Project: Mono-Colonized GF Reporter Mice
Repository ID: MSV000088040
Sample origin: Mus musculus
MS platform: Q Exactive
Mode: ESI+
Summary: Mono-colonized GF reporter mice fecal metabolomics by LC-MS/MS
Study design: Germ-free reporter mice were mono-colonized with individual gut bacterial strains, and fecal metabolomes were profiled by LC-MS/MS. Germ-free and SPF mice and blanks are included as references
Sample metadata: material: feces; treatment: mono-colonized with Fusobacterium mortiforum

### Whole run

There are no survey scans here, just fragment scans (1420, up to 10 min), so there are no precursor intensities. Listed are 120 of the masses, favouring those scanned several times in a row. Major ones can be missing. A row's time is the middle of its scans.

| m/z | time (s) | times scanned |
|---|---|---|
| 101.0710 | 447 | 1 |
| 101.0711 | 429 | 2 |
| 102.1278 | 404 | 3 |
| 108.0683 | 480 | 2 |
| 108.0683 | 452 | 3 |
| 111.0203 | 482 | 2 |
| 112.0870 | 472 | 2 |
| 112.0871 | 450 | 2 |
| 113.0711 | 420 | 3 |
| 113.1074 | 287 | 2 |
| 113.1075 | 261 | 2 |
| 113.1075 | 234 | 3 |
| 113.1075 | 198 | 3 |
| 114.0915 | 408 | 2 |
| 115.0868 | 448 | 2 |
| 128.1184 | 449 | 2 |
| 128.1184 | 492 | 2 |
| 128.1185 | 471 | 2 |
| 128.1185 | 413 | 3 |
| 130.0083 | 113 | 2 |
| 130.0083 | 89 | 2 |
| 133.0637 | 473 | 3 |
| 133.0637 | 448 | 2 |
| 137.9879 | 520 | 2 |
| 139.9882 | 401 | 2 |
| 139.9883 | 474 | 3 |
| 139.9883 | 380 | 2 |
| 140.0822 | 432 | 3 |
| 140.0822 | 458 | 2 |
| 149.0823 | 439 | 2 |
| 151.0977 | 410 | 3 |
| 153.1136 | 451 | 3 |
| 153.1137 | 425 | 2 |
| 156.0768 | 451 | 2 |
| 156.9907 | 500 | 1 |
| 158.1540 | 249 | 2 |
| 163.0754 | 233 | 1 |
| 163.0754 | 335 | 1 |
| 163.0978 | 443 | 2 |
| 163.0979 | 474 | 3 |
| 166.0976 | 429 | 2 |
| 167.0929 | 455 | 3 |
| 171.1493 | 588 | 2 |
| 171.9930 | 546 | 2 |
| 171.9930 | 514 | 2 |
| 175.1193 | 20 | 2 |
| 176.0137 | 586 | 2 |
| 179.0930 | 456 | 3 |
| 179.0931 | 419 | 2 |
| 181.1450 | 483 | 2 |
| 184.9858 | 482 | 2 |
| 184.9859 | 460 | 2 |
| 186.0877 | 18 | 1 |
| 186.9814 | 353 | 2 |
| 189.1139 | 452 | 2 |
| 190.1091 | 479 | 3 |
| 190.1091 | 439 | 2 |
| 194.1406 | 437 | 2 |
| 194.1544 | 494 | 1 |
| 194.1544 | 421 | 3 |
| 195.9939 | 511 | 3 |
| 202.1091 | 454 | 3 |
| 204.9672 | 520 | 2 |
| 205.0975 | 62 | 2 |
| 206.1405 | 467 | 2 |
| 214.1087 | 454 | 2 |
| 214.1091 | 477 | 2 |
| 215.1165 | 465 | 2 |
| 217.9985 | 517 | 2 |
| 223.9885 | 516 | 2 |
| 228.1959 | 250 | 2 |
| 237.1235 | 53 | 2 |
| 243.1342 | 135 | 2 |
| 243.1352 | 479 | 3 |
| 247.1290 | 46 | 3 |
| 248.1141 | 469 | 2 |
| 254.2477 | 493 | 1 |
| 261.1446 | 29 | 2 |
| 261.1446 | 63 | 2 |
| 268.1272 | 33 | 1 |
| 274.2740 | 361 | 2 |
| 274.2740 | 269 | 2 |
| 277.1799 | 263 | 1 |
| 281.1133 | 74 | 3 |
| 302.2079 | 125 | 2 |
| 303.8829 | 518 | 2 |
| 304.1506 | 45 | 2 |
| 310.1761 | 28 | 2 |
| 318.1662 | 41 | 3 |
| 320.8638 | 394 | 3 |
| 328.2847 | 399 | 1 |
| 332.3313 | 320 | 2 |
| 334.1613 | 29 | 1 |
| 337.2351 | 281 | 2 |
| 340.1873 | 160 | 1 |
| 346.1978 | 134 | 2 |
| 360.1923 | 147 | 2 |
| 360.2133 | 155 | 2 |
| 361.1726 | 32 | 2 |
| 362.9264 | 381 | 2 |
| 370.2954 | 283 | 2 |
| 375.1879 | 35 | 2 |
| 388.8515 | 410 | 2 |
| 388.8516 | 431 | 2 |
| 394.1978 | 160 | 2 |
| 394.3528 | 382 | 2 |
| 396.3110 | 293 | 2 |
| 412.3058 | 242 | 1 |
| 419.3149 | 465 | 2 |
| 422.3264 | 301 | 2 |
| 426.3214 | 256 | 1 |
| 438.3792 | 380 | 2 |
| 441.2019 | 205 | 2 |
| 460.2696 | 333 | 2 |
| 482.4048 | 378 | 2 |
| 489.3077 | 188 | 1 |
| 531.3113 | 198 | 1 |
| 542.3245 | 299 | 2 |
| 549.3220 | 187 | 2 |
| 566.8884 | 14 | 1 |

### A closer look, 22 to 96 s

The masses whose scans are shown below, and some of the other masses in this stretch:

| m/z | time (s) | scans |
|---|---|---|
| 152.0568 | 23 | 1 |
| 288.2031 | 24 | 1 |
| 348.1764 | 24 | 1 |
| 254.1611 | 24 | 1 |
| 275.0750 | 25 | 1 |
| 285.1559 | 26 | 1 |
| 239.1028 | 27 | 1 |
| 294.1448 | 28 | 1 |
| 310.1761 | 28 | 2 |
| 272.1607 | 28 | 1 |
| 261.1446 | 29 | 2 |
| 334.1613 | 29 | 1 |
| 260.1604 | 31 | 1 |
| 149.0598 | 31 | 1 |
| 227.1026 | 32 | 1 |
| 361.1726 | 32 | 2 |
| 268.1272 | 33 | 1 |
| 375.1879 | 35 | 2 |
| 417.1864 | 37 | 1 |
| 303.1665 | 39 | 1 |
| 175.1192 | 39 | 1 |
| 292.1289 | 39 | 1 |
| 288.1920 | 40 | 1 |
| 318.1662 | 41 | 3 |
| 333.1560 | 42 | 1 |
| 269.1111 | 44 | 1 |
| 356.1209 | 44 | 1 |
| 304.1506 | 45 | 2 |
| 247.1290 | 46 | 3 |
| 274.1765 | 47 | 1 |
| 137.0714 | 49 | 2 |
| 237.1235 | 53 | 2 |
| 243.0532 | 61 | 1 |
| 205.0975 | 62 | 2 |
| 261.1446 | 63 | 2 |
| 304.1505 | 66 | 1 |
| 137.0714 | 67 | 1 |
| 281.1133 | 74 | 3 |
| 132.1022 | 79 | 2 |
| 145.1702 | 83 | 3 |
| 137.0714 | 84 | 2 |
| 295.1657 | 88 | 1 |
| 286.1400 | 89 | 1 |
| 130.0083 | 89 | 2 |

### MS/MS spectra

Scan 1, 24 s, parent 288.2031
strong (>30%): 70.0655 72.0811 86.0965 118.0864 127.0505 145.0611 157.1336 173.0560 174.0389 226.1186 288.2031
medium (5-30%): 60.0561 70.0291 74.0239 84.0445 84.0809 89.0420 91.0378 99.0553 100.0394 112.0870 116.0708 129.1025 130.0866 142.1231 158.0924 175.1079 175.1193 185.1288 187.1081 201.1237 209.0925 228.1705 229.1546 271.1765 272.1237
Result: C12H26N5O3+; most likely C12H25N5O3 as [M+H]+. No structure assigned. Class: Carboxylic acids and derivatives.
Assigned peaks: 288.2031 C12H26N5O3+ (precursor); 271.1765 C12H23N4O3+ (loss of NH3); 229.1546 C11H21N2O3+ (loss of CH5N3); 228.1705 C11H22N3O2+ (loss of CH4N2O); 201.1237 C9H17N2O3+ (loss of C3H9N3); 187.1081 C8H15N2O3+ (loss of C4H11N3); 185.1288 C9H17N2O2+ (loss of C3H9N3O); 175.1193 C6H15N4O2+ (loss of C6H11NO); 175.1079 C7H15N2O3+ (loss of C5H11N3); 158.0924 C6H12N3O2+ (loss of C6H14N2O); 157.1336 C8H17N2O+ (loss of C4H9N3O2); 145.0611 C5H9N2O3+ (loss of C7H17N3); 142.1231 C8H16NO+ (loss of C4H10N4O2); 130.0866 C6H12NO2+ (loss of C6H14N4O); 129.1025 C6H13N2O+ (loss of C6H13N3O2); 127.0505 C5H7N2O2+ (loss of C7H19N3O); 118.0864 C5H12NO2+ (loss of C7H14N4O); 116.0708 C5H10NO2+ (loss of C7H16N4O); 112.0870 C5H10N3+ (loss of C7H16N2O3); 100.0394 C4H6NO2+ (loss of C8H20N4O); 99.0553 C4H7N2O+ (loss of C8H19N3O2); 86.0965 C5H12N+; 84.0809 C5H10N+; 84.0445 C4H6NO+; 74.0239 C2H4NO2+; 72.0811 C4H10N+; 70.0655 C4H8N+; 70.0291 C3H4NO+

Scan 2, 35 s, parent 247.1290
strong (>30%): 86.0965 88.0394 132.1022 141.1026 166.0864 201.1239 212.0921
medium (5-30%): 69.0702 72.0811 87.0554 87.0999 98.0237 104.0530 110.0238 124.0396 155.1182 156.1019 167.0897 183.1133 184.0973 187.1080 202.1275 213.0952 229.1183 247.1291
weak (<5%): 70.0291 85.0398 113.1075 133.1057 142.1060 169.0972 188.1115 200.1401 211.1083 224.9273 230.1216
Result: [M+H]+, C10H18N2O5, CC(C)CC(NC(=O)C(N)CC(=O)O)C(=O)O, aspartylleucine [level 2] Regioisomers cannot be ruled out by MS2.
Assigned peaks: 247.1291 C10H19N2O5+ (precursor); 229.1183 C10H17N2O4+ (loss of H2O); 212.0921 C10H14NO4+ (loss of H2O + NH3); 201.1239 C9H17N2O3+ (loss of CH2O2); 187.1080 C8H15N2O3+ (loss of C2H4O2); 184.0973 C9H14NO3+ (loss of CH5NO2); 183.1133 C9H15N2O2+ (loss of CH2O2 + H2O); 169.0972 C8H13N2O2+ (loss of C2H6O3); 166.0864 C9H12NO2+; 156.1019 C8H14NO2+ (loss of C2H5NO3); 155.1182 C8H15N2O+ (loss of C2H4O4); 141.1026 C7H13N2O+ (loss of C3H6O4); 132.1022 C6H14NO2+ (loss of C4H5NO3); 124.0396 C6H6NO2+; 113.1075 C6H13N2+ (loss of C4H6O5); 110.0238 C5H4NO2+; 98.0237 C4H4NO2+ (loss of C6H15NO3); 88.0394 C3H6NO2+ (loss of C7H13NO3); 87.0554 C3H7N2O+ (loss of C7H12O4); 86.0965 C5H12N+ (loss of C5H7NO5); 85.0398 C3H5N2O+ (loss of C7H14O4); 72.0811 C4H10N+ (loss of C6H9NO5); 70.0291 C3H4NO+ (loss of C7H15NO4); 69.0702 C5H9+ (loss of C5H10N2O5)

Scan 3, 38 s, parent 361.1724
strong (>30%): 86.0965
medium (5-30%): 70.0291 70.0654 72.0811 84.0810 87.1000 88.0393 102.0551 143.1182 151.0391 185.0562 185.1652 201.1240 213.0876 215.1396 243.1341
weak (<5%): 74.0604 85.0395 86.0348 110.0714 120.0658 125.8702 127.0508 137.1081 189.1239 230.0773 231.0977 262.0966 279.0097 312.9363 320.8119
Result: C14H25N4O7+; most likely C14H24N4O7 as [M+H]+. No structure assigned.
Assigned peaks: 243.1341 C11H19N2O4+ (loss of C3H6N2O3); 230.0773 C8H12N3O5+ (loss of C6H13NO2); 215.1396 C10H19N2O3+ (loss of C4H6N2O4); 213.0876 C9H13N2O4+ (loss of C5H12N2O3); 201.1240 C9H17N2O3+ (loss of C5H8N2O4); 185.1652 C10H21N2O+ (loss of C4H4N2O6); 185.0562 C7H9N2O4+ (loss of C7H16N2O3); 151.0391 C8H7O3+; 143.1182 C7H15N2O+; 120.0658 C4H10NO3+; 110.0714 C5H8N3+; 102.0551 C4H8NO2+; 88.0393 C3H6NO2+; 86.0965 C5H12N+; 84.0810 C5H10N+; 72.0811 C4H10N+; 70.0654 C4H8N+; 70.0291 C3H4NO+

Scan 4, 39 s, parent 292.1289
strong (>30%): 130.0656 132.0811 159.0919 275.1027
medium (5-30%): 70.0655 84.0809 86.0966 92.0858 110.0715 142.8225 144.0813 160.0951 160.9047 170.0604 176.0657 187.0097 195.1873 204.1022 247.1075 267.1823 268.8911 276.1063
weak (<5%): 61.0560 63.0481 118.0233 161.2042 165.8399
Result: [M+H]+ of C14H17N3O4; probably Trp-Ser, NC(Cc1c[nH]c2ccccc12)C(=O)NC(CO)C(=O)O or a near isomer.
Assigned peaks: 275.1027 C14H15N2O4+ (loss of NH3); 247.1075 C13H15N2O3+ (loss of CH3NO); 204.1022 C12H14NO2+ (loss of C2H4N2O2); 170.0604 C11H8NO+ (loss of C3H10N2O3); 159.0919 C10H11N2+ (loss of C4H7NO4); 144.0813 C10H10N+ (loss of C4H8N2O4); 132.0811 C9H10N+ (loss of C5H8N2O4); 130.0656 C9H8N+ (loss of C5H10N2O4); 110.0715 C5H8N3+ (loss of C9H10O4); 86.0966 C5H12N+; 84.0809 C5H10N+; 70.0655 C4H8N+

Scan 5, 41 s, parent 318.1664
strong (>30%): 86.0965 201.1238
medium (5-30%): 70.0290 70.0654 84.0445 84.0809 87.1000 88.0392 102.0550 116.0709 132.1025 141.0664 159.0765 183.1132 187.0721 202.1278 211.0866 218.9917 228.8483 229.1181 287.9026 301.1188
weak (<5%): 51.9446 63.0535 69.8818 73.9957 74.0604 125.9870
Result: C13H24N3O6+; most likely C13H23N3O6 as [M+H]+. No structure assigned.
Assigned peaks: 229.1181 C10H17N2O4+ (loss of C3H7NO2); 201.1238 C9H17N2O3+ (loss of C4H7NO3); 187.0721 C7H11N2O4+ (loss of C6H13NO2); 183.1132 C9H15N2O2+ (loss of C4H9NO4); 159.0765 C6H11N2O3+ (loss of C7H13NO3); 141.0664 C6H9N2O2+ (loss of C7H15NO4); 132.1025 C6H14NO2+ (loss of C7H10N2O4); 116.0709 C5H10NO2+; 102.0550 C4H8NO2+; 88.0392 C3H6NO2+; 86.0965 C5H12N+; 84.0809 C5H10N+; 84.0445 C4H6NO+; 74.0604 C3H8NO+; 70.0654 C4H8N+; 70.0290 C3H4NO+
Structure candidates for C13H23N3O6 [M+H]+, most likely first: Asp-Ile-Ala, CCC(C)C(NC(=O)C(N)CC(=O)O)C(=O)NC(C)C(=O)O 16%; Leu-Asp-Ala, CC(C)CC(N)C(=O)NC(CC(=O)O)C(=O)NC(C)C(=O)O 9%; Asp-Leu-Ala, CC(C)CC(NC(=O)C(N)CC(=O)O)C(=O)NC(C)C(=O)O 7%; Ile-Asp-Ala, CCC(C)C(N)C(=O)NC(CC(=O)O)C(=O)NC(C)C(=O)O 4%; other 64%

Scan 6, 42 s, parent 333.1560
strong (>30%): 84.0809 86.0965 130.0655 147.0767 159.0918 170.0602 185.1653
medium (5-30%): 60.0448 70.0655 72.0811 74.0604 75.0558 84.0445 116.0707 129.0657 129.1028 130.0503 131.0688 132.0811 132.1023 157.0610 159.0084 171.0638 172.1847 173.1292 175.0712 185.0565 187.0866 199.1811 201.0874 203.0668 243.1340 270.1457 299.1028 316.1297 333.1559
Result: [M+H]+ of C16H20N4O4; a weak lead is tryptophylglutamine, NC(=O)CCC(NC(=O)C(N)Cc1c[nH]c2ccccc12)C(=O)O or something close to it.
Assigned peaks: 333.1559 C16H21N4O4+ (precursor); 316.1297 C16H18N3O4+ (loss of NH3); 201.0874 C8H13N2O4+ (loss of C8H8N2); 187.0866 C11H11N2O+ (loss of C5H10N2O3); 185.0565 C7H9N2O4+ (loss of C9H12N2); 175.0712 C6H11N2O4+ (loss of C10H10N2); 173.1292 C8H17N2O2+ (loss of C8H4N2O2); 170.0602 C11H8NO+ (loss of C5H13N3O3); 159.0918 C10H11N2+ (loss of C6H10N2O4); 157.0610 C6H9N2O3+ (loss of C10H12N2O); 147.0767 C5H11N2O3+ (loss of C11H10N2O); 132.1023 C6H14NO2+; 132.0811 C9H10N+; 130.0655 C9H8N+; 130.0503 C5H8NO3+; 129.1028 C6H13N2O+; 129.0657 C5H9N2O2+; 116.0707 C5H10NO2+; 86.0965 C5H12N+; 84.0809 C5H10N+; 84.0445 C4H6NO+; 75.0558 C2H7N2O+; 74.0604 C3H8NO+; 72.0811 C4H10N+; 70.0655 C4H8N+; 60.0448 C2H6NO+

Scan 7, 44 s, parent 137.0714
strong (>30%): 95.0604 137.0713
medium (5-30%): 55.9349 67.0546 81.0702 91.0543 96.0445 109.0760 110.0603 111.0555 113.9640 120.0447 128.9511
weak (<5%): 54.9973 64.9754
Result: Ion formula C7H9N2O+; adduct and structure open.
Assigned peaks: 137.0713 C7H9N2O+ (precursor); 120.0447 C7H6NO+ (loss of NH3); 111.0555 C5H7N2O+ (loss of C2H2); 110.0603 C6H8NO+ (loss of HCN); 109.0760 C6H9N2+ (loss of CO); 96.0445 C5H6NO+ (loss of C2H3N); 95.0604 C5H7N2+ (loss of C2H2O); 81.0702 C6H9+ (loss of CN2O); 67.0546 C5H7+ (loss of C2H2N2O)

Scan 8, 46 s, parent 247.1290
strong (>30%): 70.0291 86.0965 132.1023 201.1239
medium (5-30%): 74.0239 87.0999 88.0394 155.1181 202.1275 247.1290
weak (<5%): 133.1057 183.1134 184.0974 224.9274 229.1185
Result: C10H19N2O5+; most likely C10H18N2O5 as [M+H]+. No structure assigned.
Assigned peaks: 247.1290 C10H19N2O5+ (precursor); 201.1239 C9H17N2O3+ (loss of CH2O2); 155.1181 C8H15N2O+ (loss of C2H4O4); 132.1023 C6H14NO2+ (loss of C4H5NO3); 88.0394 C3H6NO2+ (loss of C7H13NO3); 86.0965 C5H12N+ (loss of C5H7NO5); 74.0239 C2H4NO2+ (loss of C8H15NO3); 70.0291 C3H4NO+ (loss of C7H15NO4)
Structure candidates for C10H18N2O5 [M+H]+, most likely first: beta-Aspartylleucine, CC(C)CC(NC(=O)CC(N)C(=O)O)C(=O)O 43%; Asp-Ile, CCC(C)C(NC(=O)C(N)CC(=O)O)C(=O)O 3%; other 54%

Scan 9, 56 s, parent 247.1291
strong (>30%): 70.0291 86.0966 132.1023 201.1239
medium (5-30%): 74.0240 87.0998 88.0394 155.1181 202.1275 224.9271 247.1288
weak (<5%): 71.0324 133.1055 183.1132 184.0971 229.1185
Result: Ion formula C10H19N2O5+; adduct and structure open.
Assigned peaks: 247.1288 C10H19N2O5+ (precursor); 201.1239 C9H17N2O3+ (loss of CH2O2); 184.0971 C9H14NO3+ (loss of CH5NO2); 155.1181 C8H15N2O+ (loss of C2H4O4); 132.1023 C6H14NO2+ (loss of C4H5NO3); 88.0394 C3H6NO2+ (loss of C7H13NO3); 86.0966 C5H12N+ (loss of C5H7NO5); 74.0240 C2H4NO2+ (loss of C8H15NO3); 70.0291 C3H4NO+ (loss of C7H15NO4)

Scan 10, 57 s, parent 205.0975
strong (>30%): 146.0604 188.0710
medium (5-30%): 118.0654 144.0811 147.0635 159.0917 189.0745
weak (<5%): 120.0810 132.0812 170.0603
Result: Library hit: Tryptophan; C11H12N2O2; [M+H]+; NC(Cc1c[nH]c2ccccc12)C(=O)O. Alternative with the same formula: O=C(O)CNCc1c[nH]c2ccccc12.
Assigned peaks: 188.0710 C11H10NO2+ (loss of NH3); 170.0603 C11H8NO+ (loss of H2O + NH3); 159.0917 C10H11N2+ (loss of CH2O2); 146.0604 C9H8NO+ (loss of C2H5NO); 144.0811 C10H10N+ (loss of CH3NO2); 132.0812 C9H10N+ (loss of C2H3NO2); 118.0654 C8H8N+ (loss of C3H5NO2)

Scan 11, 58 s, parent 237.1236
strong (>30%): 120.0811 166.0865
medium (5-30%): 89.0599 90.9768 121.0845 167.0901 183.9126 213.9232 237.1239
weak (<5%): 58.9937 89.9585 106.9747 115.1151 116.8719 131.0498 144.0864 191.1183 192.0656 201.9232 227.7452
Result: Ion formula C12H17N2O3+; adduct and structure open.
Assigned peaks: 237.1239 C12H17N2O3+ (precursor); 192.0656 C10H10NO3+ (loss of C2H7N); 191.1183 C11H15N2O+ (loss of CH2O2); 166.0865 C9H12NO2+ (loss of C3H5NO); 120.0811 C8H10N+ (loss of C4H7NO3)
Structure candidates for C12H16N2O3 [M+H]+, most likely first: Ala-phe, CC(N)C(=O)NC(Cc1ccccc1)C(=O)O 29%; 2-(ethylcarbamoylamino)-3-phenylpropanoic acid, CCNC(=O)NC(Cc1ccccc1)C(=O)O 8%; beta-Ala-Phe, NCCC(=O)NC(Cc1ccccc1)C(=O)O 3%; other 60%

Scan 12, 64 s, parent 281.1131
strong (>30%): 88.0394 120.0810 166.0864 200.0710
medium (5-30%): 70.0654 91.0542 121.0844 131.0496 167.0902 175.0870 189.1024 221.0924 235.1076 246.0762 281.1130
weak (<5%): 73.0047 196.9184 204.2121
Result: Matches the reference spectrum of Asp-Phe. Formula C13H16N2O5, ion [M+H]+, structure NC(CC(=O)O)C(=O)NC(Cc1ccccc1)C(=O)O.
Assigned peaks: 281.1130 C13H17N2O5+ (precursor); 246.0762 C13H12NO4+ (loss of H2O + NH3); 235.1076 C12H15N2O3+ (loss of CH2O2); 221.0924 C11H13N2O3+ (*C(N)C(=O)NC(Cc1ccccc1)C(=O)O); 200.0710 C12H10NO2+; 189.1024 C11H13N2O+ (loss of C2H4O4); 175.0870 C10H11N2O+ (loss of C3H6O4); 166.0864 C9H12NO2+ (*NC(Cc1ccccc1)C(=O)O); 131.0496 C9H7O+ (loss of C4H10N2O4); 120.0810 C8H10N+ phenylalanine immonium; 91.0542 C7H7+ benzyl/tropylium; 88.0394 C3H6NO2+ (loss of C10H11NO3)

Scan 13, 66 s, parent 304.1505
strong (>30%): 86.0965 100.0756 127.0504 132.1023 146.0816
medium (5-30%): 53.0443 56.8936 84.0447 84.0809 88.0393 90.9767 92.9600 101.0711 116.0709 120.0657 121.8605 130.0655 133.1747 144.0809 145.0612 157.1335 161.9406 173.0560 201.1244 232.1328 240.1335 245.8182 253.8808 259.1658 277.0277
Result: C12H22N3O6+; most likely C12H21N3O6 as [M+H]+. No structure assigned.
Assigned peaks: 201.1244 C9H17N2O3+ (loss of C3H5NO3); 173.0560 C6H9N2O4+ (loss of C6H13NO2); 157.1335 C8H17N2O+ (loss of C4H5NO5); 146.0816 C6H12NO3+ (loss of C6H10N2O3); 145.0612 C5H9N2O3+ (loss of C7H13NO3); 144.0809 C10H10N+; 132.1023 C6H14NO2+ (loss of C6H8N2O4); 130.0655 C9H8N+; 127.0504 C5H7N2O2+ (loss of C7H15NO4); 120.0657 C4H10NO3+ (loss of C8H12N2O3); 116.0709 C5H10NO2+ (loss of C7H12N2O4); 101.0711 C4H9N2O+; 100.0756 C5H10NO+; 88.0393 C3H6NO2+; 86.0965 C5H12N+; 84.0809 C5H10N+; 84.0447 C4H6NO+
Structure candidates for C12H21N3O6 [M+H]+, most likely first: Gly-Asp-Ile, CCC(C)C(NC(=O)C(CC(=O)O)NC(=O)CN)C(=O)O 8%; Gly-Asp-Leu, CC(C)CC(NC(=O)C(CC(=O)O)NC(=O)CN)C(=O)O 6%; other 86%

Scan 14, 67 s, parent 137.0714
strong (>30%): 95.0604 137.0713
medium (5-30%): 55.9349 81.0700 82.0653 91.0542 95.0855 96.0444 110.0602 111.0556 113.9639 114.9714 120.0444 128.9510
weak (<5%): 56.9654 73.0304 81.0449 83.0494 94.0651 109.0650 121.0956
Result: Ion formula C7H9N2O+; adduct and structure open.
Assigned peaks: 137.0713 C7H9N2O+ (precursor); 120.0444 C7H6NO+ (loss of NH3); 111.0556 C5H7N2O+ (loss of C2H2); 110.0602 C6H8NO+ (loss of HCN); 96.0444 C5H6NO+ (loss of C2H3N); 95.0604 C5H7N2+ (loss of C2H2O); 94.0651 C6H8N+ (loss of HNCO); 83.0494 C5H7O+ (loss of C2H2N2); 82.0653 C5H8N+ (loss of C2HNO); 81.0700 C6H9+ (loss of CN2O); 81.0449 C4H5N2+ (loss of C3H4O)

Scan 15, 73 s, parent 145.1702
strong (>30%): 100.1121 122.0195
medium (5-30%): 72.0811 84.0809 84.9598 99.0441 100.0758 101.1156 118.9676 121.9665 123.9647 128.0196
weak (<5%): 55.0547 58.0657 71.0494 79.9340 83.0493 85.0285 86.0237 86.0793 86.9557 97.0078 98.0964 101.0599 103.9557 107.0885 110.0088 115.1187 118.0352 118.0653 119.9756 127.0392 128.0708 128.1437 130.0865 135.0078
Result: C8H21N2+; most likely C8H20N2 as [M+H]+. No structure assigned.
Assigned peaks: 100.1121 C6H14N+ (loss of C2H7N); 72.0811 C4H10N+ (loss of C4H11N)

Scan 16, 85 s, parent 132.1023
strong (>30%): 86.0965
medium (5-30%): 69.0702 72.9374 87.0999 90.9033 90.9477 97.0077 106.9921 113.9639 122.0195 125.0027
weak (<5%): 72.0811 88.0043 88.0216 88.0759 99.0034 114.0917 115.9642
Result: C6H14NO2+; most likely C6H13NO2 as [M+H]+. No structure assigned. Class: Carboxylic acids and derivatives.
Assigned peaks: 86.0965 C5H12N+ (loss of CH2O2); 72.0811 C4H10N+ (loss of C2H4O2); 69.0702 C5H9+ (loss of CH5NO2)
Structure candidates for C6H13NO2 [M+H]+, most likely first: Leucine, CC(C)CC(N)C(=O)O 29%; Isoleucine, CCC(C)C(N)C(=O)O 12%; Norleucine, CCCCC(N)C(=O)O 5%; other 54%

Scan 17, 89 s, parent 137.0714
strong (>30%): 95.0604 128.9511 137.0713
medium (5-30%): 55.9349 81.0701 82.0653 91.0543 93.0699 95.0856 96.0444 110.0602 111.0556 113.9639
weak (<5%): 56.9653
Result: Ion formula C7H9N2O+; adduct and structure open.
Assigned peaks: 137.0713 C7H9N2O+ (precursor); 111.0556 C5H7N2O+ (loss of C2H2); 110.0602 C6H8NO+ (loss of HCN); 96.0444 C5H6NO+ (loss of C2H3N); 95.0604 C5H7N2+ (loss of C2H2O); 82.0653 C5H8N+ (loss of C2HNO); 81.0701 C6H9+ (loss of CN2O)

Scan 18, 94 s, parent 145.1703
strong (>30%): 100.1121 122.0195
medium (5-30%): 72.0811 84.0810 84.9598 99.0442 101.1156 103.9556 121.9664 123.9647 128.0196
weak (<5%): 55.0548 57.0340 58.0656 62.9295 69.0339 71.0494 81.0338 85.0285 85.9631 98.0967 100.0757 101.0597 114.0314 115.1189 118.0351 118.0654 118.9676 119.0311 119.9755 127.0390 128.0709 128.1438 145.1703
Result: C8H21N2+; most likely C8H20N2 as [M+H]+. No structure assigned.
Assigned peaks: 145.1703 C8H21N2+ (precursor); 100.1121 C6H14N+ (loss of C2H7N); 72.0811 C4H10N+ (loss of C4H11N); 58.0656 C3H8N+ (loss of C5H13N); 55.0548 C4H7+

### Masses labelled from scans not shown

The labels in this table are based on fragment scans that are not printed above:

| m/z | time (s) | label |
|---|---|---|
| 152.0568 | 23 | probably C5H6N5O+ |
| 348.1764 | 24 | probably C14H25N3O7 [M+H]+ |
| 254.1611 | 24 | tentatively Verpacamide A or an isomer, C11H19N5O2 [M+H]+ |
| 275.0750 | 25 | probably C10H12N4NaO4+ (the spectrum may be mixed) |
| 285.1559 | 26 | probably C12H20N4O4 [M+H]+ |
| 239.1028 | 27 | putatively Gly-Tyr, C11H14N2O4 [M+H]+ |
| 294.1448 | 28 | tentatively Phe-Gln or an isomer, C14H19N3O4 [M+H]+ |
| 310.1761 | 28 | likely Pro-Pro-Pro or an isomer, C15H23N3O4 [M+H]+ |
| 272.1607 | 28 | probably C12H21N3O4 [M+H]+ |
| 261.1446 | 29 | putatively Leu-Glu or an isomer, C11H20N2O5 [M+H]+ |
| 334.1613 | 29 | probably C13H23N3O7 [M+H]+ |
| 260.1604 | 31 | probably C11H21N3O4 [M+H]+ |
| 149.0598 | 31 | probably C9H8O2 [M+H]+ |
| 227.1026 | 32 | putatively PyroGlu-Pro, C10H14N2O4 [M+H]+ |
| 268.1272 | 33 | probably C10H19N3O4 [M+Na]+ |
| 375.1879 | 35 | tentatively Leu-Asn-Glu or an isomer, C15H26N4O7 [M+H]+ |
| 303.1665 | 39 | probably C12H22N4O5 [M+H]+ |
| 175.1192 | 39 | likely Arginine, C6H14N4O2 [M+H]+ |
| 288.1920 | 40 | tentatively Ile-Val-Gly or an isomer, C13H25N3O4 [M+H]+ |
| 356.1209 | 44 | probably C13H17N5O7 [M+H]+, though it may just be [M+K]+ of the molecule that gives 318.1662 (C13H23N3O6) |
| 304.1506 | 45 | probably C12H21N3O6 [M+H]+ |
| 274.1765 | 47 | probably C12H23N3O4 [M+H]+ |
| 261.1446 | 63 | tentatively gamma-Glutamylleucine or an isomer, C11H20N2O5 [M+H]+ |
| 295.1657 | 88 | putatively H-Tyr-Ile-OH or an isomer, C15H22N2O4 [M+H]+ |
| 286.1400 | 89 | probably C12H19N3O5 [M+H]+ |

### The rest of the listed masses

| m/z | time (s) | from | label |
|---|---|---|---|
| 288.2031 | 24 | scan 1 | probably C12H25N5O3 [M+H]+ |
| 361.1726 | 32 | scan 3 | probably C14H24N4O7 [M+H]+ |
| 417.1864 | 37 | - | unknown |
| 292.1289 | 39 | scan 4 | likely Trp-Ser or an isomer, C14H17N3O4 [M+H]+ |
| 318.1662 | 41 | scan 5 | probably C13H23N3O6 [M+H]+ |
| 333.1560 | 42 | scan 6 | tentatively tryptophylglutamine or an isomer, C16H20N4O4 [M+H]+ |
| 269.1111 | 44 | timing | probably [M+Na]+ of the molecule that gives 247.1290 (putatively aspartylleucine or an isomer) |
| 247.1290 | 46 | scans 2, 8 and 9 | putatively aspartylleucine or an isomer, C10H18N2O5 [M+H]+ |
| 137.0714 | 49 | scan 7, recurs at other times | C7H9N2O+ (perhaps background, or a peak's tail) |
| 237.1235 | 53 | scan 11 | C12H17N2O3+ |
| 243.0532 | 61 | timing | probably [M+K]+ of the molecule that gives 205.0975 (putatively Tryptophan or an isomer) |
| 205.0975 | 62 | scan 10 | putatively Tryptophan or an isomer, C11H12N2O2 [M+H]+ |
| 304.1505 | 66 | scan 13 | probably C12H21N3O6 [M+H]+ |
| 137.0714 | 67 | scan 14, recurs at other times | C7H9N2O+ (perhaps background, or a peak's tail) |
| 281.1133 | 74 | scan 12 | putatively Asp-Phe, C13H16N2O5 [M+H]+ |
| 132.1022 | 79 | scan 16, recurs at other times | probably C6H13NO2 [M+H]+ (perhaps background, or a peak's tail) |
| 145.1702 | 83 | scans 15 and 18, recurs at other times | probably C8H20N2 [M+H]+ (perhaps background, or a peak's tail) |
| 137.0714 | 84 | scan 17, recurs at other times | C7H9N2O+ (perhaps background, or a peak's tail) |
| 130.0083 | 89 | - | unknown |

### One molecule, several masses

- At 46 s, 2 masses probably come from one molecule, putatively aspartylleucine or an isomer (C10H18N2O5): 247.1290 [M+H]+ and 269.1111 [M+Na]+.
- At 62 s, 2 masses probably come from one molecule, putatively Tryptophan or an isomer (C11H12N2O2): 205.0975 [M+H]+ and 243.0532 [M+K]+.